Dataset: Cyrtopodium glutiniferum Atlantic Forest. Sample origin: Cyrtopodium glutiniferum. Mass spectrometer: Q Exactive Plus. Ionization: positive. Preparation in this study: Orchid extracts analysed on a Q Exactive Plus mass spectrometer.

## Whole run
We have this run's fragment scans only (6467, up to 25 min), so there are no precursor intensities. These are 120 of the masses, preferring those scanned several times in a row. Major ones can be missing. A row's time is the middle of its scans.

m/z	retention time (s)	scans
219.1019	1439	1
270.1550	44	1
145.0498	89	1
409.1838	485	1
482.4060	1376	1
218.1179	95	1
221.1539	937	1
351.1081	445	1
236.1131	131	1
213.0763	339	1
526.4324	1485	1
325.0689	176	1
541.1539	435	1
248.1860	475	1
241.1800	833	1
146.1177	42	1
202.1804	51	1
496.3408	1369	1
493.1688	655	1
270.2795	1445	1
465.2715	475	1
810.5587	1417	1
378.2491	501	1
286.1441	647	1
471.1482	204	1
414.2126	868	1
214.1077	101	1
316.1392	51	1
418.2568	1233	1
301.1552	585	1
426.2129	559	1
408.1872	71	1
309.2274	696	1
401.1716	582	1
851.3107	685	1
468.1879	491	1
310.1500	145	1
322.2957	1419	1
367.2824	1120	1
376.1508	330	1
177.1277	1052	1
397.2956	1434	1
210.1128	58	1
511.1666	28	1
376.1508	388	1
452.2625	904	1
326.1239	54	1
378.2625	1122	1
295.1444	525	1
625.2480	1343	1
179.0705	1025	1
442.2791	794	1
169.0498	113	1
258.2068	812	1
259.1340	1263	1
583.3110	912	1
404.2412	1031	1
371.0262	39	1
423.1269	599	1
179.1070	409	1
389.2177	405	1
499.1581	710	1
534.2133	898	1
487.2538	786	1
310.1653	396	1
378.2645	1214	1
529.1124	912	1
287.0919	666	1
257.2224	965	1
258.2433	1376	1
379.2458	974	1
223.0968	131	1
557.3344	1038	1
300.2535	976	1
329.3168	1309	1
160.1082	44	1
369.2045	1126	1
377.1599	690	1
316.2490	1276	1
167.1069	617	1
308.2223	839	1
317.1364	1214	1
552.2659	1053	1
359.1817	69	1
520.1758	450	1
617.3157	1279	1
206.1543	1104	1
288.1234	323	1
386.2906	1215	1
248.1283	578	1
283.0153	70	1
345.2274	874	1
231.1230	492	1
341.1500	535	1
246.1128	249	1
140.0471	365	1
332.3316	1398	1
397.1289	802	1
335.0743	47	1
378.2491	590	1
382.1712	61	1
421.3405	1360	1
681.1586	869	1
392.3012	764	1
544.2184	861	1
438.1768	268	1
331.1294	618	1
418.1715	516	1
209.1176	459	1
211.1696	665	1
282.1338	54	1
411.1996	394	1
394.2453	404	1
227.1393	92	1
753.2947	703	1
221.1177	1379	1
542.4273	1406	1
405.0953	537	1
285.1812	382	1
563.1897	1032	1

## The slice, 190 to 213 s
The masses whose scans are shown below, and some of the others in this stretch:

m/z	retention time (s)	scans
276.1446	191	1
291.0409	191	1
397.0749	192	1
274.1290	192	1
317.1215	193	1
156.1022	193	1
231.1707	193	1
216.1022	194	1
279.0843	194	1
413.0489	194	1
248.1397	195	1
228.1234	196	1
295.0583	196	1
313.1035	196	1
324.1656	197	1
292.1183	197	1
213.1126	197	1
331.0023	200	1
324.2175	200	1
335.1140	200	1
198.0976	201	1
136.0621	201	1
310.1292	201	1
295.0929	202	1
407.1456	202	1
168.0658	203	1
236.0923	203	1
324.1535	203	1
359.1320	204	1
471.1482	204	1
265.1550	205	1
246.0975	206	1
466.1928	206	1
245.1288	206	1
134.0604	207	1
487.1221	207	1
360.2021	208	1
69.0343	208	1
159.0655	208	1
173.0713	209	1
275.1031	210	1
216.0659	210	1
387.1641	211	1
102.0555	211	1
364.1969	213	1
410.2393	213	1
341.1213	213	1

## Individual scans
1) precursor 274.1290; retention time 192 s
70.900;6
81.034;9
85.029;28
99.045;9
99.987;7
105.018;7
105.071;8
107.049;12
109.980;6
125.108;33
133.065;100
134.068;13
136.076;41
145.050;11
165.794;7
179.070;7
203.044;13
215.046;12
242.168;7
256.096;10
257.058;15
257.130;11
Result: Fragment formulas: 133.065 C9H9O+, 107.049 C7H7O+, 85.029 C4H5O2+. Composition C12H20NO6+; not identified further.

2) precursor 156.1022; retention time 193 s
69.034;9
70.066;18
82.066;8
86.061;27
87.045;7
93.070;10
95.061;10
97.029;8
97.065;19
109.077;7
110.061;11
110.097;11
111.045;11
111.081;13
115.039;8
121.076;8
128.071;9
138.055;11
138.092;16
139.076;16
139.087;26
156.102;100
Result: Assigned ions: 97.065 C6H9O+, 86.061 C4H8NO+. Composition C8H14NO2+; not identified further.

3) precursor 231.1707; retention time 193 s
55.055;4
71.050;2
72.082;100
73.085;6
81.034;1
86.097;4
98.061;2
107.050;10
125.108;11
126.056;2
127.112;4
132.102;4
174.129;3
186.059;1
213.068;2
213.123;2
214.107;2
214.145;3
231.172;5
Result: Fragments: 125.108 C7H13N2+, 107.050 C7H7O+, 72.082 C4H10N+. Likely formula C11H22N2O3 ([M+H]+, ion C11H23N2O3+). Class: Carboxylic acids and derivatives.
Chance of each structure for C11H22N2O3 [M+H]+:
Valylleucine, CC(C)CC(NC(=O)C(N)C(C)C)C(=O)O, p=0.08
ValylIsoleucine, CCC(C)C(NC(=O)C(N)C(C)C)C(=O)O, p=0.05
none of these, p=0.87

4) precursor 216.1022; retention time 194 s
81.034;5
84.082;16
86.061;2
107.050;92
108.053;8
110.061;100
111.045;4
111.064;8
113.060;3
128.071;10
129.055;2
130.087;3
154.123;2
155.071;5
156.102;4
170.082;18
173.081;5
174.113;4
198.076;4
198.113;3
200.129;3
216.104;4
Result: Fragments: 128.071 C6H10NO2+, 110.061 C6H8NO+, 107.050 C7H7O+, 84.082 C5H10N+. Likely formula C13H13NO2 ([M+H]+, ion C13H14NO2+).

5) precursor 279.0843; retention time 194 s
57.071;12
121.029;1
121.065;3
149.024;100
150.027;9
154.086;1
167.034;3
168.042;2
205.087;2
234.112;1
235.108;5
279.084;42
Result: Composition C12H16NaO6+; not identified further. This ion alone may not settle the call.

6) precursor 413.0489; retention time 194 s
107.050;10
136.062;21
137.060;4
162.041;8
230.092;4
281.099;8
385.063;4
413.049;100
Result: Fragments with one fitting formula: 136.062 C5H6N5+, 107.050 C7H7O+.

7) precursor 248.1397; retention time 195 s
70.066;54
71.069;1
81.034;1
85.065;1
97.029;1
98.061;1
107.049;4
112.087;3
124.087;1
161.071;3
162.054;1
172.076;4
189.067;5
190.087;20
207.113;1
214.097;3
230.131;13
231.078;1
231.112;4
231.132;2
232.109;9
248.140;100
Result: Assigned ions: 232.109 C12H14N3O2+, 190.087 C11H12NO2+, 189.067 C10H9N2O2+, 70.066 C4H8N+. Composition C13H18N3O2+; not identified further.

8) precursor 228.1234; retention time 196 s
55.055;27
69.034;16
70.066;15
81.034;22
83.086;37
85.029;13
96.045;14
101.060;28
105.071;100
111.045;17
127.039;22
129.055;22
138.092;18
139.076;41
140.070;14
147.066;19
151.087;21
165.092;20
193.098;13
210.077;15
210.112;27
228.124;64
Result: Assigned product ions: 139.076 C8H11O2+, 105.071 C8H9+, 83.086 C6H11+. Composition C11H18NO4+; not identified further.

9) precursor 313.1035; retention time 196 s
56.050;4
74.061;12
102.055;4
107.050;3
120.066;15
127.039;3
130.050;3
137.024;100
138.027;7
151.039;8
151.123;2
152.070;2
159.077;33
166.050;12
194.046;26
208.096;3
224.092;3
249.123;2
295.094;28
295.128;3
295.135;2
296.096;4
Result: Neutral losses: H2O to 295.094. Assigned ions: 295.094 C13H15N2O6+, 194.046 C9H8NO4+, 166.050 C8H8NO3+, 159.077 C6H11N2O3+, 137.024 C7H5O3+, 120.066 C4H10NO3+. Tentatively CC(O)C(NC(=O)CNC(=O)c1cccc(O)c1O)C(=O)O or a related isomer (C13H16N2O7, [M+H]+).
Chance of each structure for C13H16N2O7 [M+H]+:
CC(O)C(NC(=O)CNC(=O)c1cccc(O)c1O)C(=O)O, p=0.35
none of these, p=0.65

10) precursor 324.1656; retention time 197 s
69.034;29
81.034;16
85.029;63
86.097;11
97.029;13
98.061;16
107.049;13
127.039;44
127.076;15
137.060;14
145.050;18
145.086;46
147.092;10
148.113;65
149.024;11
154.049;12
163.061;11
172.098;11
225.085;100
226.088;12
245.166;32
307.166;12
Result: Fragments with one fitting formula: 145.086 C7H13O3+, 98.061 C5H8NO+, 85.029 C4H5O2+, 81.034 C5H5O+, 69.034 C4H5O+.

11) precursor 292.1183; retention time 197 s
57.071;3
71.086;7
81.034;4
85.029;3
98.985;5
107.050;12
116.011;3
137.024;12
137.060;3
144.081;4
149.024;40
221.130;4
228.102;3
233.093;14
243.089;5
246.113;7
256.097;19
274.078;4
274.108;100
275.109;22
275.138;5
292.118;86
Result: Peaks explained: 274.108 C15H16NO4+, 256.097 C15H14NO3+, 149.024 C8H5O3+. Composition C15H18NO5+; not identified further.

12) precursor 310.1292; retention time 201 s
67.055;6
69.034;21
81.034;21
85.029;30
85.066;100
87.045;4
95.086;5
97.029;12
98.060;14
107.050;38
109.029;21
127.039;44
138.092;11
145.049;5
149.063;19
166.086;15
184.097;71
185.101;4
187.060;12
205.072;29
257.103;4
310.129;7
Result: Assigned ions: 184.097 C9H14NO3+, 127.039 C6H7O3+, 85.066 C5H9O+. Composition C15H20NO6+; not identified further.

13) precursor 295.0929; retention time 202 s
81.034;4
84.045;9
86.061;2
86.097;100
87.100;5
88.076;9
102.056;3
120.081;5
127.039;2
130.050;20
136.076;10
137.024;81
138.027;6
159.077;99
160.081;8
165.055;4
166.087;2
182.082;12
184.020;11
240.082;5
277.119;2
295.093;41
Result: Assigned product ions: 159.077 C6H11N2O3+, 137.024 C7H5O3+, 130.050 C5H8NO3+. Likely formula C13H14N2O6 ([M+H]+, ion C13H15N2O6+).

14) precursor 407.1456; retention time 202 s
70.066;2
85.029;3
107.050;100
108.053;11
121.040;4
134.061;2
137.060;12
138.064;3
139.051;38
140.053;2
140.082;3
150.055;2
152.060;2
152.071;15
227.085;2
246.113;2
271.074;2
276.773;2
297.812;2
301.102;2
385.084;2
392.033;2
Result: Best ion formula, uncertain: C19H23N2O8+. This ion alone may not settle the call.

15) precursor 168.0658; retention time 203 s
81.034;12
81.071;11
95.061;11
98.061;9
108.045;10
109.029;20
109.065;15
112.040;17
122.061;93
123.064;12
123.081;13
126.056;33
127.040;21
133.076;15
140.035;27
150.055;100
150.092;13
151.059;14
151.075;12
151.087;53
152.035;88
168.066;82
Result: Composition C8H10NO3+; not identified further.

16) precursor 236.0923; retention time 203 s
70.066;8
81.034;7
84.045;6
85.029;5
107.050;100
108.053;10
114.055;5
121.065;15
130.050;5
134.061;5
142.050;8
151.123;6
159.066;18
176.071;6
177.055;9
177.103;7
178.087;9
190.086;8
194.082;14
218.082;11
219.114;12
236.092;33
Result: Best ion formula, uncertain: C12H14NO4+. May be an in-source fragment.

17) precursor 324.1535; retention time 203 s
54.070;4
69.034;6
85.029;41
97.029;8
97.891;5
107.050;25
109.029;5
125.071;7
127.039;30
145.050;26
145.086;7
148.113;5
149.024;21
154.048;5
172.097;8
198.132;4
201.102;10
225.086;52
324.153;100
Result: Fragments with one fitting formula: 145.050 C6H9O4+, 127.039 C6H7O3+, 125.071 C6H9N2O+, 107.050 C7H7O+, 97.029 C5H5O2+.

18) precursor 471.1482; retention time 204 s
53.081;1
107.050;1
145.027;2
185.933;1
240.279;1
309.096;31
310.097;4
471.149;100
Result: Assigned product ions: 309.096 C13H18NaO7+, 145.027 C7H6NaO2+, 107.050 C7H7O+. Likely formula C19H28O12 ([M+Na]+, ion C19H28NaO12+). Class: Organooxygen compounds.

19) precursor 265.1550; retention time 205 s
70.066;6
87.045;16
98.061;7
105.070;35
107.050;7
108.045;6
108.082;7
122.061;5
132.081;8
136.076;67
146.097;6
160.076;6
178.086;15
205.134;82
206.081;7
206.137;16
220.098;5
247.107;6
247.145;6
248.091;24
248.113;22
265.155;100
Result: Fragments: 205.134 C12H17N2O+, 136.076 C8H10NO+, 105.070 C8H9+, 87.045 C4H7O2+. Composition C14H21N2O3+; not identified further.

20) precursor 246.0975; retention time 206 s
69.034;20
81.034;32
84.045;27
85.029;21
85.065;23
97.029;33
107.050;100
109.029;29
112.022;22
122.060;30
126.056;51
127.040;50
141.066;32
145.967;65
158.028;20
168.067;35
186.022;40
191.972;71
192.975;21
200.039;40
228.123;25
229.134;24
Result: Neutral losses: C6H10O5 to 84.045. Assigned ions: 168.067 C8H10NO3+, 127.040 C6H7O3+, 126.056 C6H8NO2+, 107.050 C7H7O+. Best ion formula, uncertain: C10H16NO6+.
Chance of each structure for C10H17NO7 [M+H-H2O]+:
CC(=O)NC1C(O)OC(COC(C)=O)C(O)C1O, p=0.10
CC(=O)NC1C(O)OC(CO)C(OC(C)=O)C1O, p=0.04
none of these, p=0.86

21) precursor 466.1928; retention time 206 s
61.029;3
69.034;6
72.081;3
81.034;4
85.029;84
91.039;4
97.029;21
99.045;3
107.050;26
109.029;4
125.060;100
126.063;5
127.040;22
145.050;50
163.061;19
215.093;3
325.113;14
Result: Appears at about the same time as scan 18, and the two masses fit one molecule, C19H28O12, as [M+Na]+ there and [M+NH4]+ here. The ion is then C19H32NO12+.

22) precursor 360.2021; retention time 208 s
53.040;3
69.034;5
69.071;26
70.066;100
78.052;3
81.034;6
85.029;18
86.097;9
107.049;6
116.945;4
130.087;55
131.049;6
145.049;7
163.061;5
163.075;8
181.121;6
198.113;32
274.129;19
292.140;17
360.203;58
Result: Neutral losses: C5H8 to 292.140. Fragments: 274.129 C12H20NO6+, 198.113 C10H16NO3+, 130.087 C6H12NO2+, 85.029 C4H5O2+, 70.066 C4H8N+, 69.071 C5H9+. Likely formula C17H29NO7 ([M+H]+, ion C17H30NO7+).

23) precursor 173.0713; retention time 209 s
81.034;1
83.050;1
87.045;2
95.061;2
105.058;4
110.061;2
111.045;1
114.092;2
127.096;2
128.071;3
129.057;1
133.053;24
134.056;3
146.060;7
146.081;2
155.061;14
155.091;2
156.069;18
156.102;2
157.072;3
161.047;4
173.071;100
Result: Assigned product ions: 155.061 C10H7N2+, 146.060 C9H8NO+, 81.034 C5H5O+. Likely formula C10H8N2O ([M+H]+, ion C10H9N2O+).

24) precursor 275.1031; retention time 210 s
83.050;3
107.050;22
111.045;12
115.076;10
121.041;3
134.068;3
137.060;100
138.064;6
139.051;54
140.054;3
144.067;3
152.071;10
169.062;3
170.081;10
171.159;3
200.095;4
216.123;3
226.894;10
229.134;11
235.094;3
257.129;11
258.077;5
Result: Tentative formulas, best first: C14H15N2O4+, score 0.92. The first would be C14H14N2O4 as [M+H]+. Under C14H15N2O4+: assigned product ions: 139.051 C6H7N2O2+, 137.060 C8H9O2+, 107.050 C7H7O+.

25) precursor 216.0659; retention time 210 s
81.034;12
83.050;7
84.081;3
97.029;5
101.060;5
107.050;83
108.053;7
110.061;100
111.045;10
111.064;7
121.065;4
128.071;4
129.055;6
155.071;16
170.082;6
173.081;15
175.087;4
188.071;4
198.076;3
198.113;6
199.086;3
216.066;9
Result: Best ion formula, uncertain: C12H10NO3+. This ion alone may not settle the call.

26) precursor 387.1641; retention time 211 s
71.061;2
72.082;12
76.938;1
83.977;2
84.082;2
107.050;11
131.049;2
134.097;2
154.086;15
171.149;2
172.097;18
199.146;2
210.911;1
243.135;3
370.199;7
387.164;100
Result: Fragments with one fitting formula: 172.097 C8H14NO3+, 134.097 C9H12N+, 107.050 C7H7O+, 84.082 C5H10N+, 71.061 C3H7N2+.

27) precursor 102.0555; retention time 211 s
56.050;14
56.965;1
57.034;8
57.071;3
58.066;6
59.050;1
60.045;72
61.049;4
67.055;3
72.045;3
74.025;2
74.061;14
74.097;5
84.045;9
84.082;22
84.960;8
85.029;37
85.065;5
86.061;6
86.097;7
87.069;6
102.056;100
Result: Fragment formulas: 85.029 C4H5O2+, 60.045 C2H6NO+. Composition C4H8NO2+; not identified further.

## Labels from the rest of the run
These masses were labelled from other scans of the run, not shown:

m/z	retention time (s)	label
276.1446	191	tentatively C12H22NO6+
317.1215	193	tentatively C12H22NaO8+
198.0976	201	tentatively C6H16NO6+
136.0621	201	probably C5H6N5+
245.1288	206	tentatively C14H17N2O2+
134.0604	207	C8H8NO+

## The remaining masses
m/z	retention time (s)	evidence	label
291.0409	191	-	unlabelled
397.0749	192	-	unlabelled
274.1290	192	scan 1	C12H20NO6+
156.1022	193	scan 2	C8H14NO2+
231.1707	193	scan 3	probably C11H22N2O3 [M+H]+
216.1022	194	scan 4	probably C13H13NO2 [M+H]+
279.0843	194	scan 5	probably C12H16NaO6+
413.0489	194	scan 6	unlabelled
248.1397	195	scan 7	C13H18N3O2+
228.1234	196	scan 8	C11H18NO4+
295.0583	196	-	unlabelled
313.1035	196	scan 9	tentatively CC(O)C(NC(=O)CNC(=O)c1cccc(O)c1O)C(=O)O or an isomer, C13H16N2O7 [M+H]+
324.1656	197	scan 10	unlabelled
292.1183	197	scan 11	C15H18NO5+
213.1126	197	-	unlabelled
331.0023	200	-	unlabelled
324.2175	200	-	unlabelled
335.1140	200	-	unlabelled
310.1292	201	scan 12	C15H20NO6+
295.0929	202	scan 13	probably C13H14N2O6 [M+H]+
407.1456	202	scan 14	tentatively C19H23N2O8+
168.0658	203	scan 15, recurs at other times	C8H10NO3+ (perhaps background, or a peak's tail)
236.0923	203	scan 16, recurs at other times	tentatively C12H14NO4+ (perhaps background, or a peak's tail)
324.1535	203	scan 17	unlabelled
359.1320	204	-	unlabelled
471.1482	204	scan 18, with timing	probably [M+Na]+ of the molecule that gives 466.1928 (C19H28O12)
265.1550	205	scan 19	C14H21N2O3+
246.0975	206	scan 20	tentatively C10H16NO6+
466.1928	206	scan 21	probably C19H28O12 [M+NH4]+
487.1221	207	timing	probably [M+K]+ of the molecule that gives 466.1928 (C19H28O12)
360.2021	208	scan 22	probably C17H29NO7 [M+H]+
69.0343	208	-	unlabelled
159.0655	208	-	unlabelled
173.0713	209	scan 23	probably C10H8N2O [M+H]+
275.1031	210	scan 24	unlabelled
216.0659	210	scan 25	tentatively C12H10NO3+
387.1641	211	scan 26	unlabelled
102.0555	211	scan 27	C4H8NO2+
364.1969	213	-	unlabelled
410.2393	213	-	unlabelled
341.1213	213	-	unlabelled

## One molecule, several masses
- At 206 s, 3 masses probably come from one molecule, C19H28O12: 466.1928 [M+NH4]+, 471.1482 [M+Na]+ and 487.1221 [M+K]+.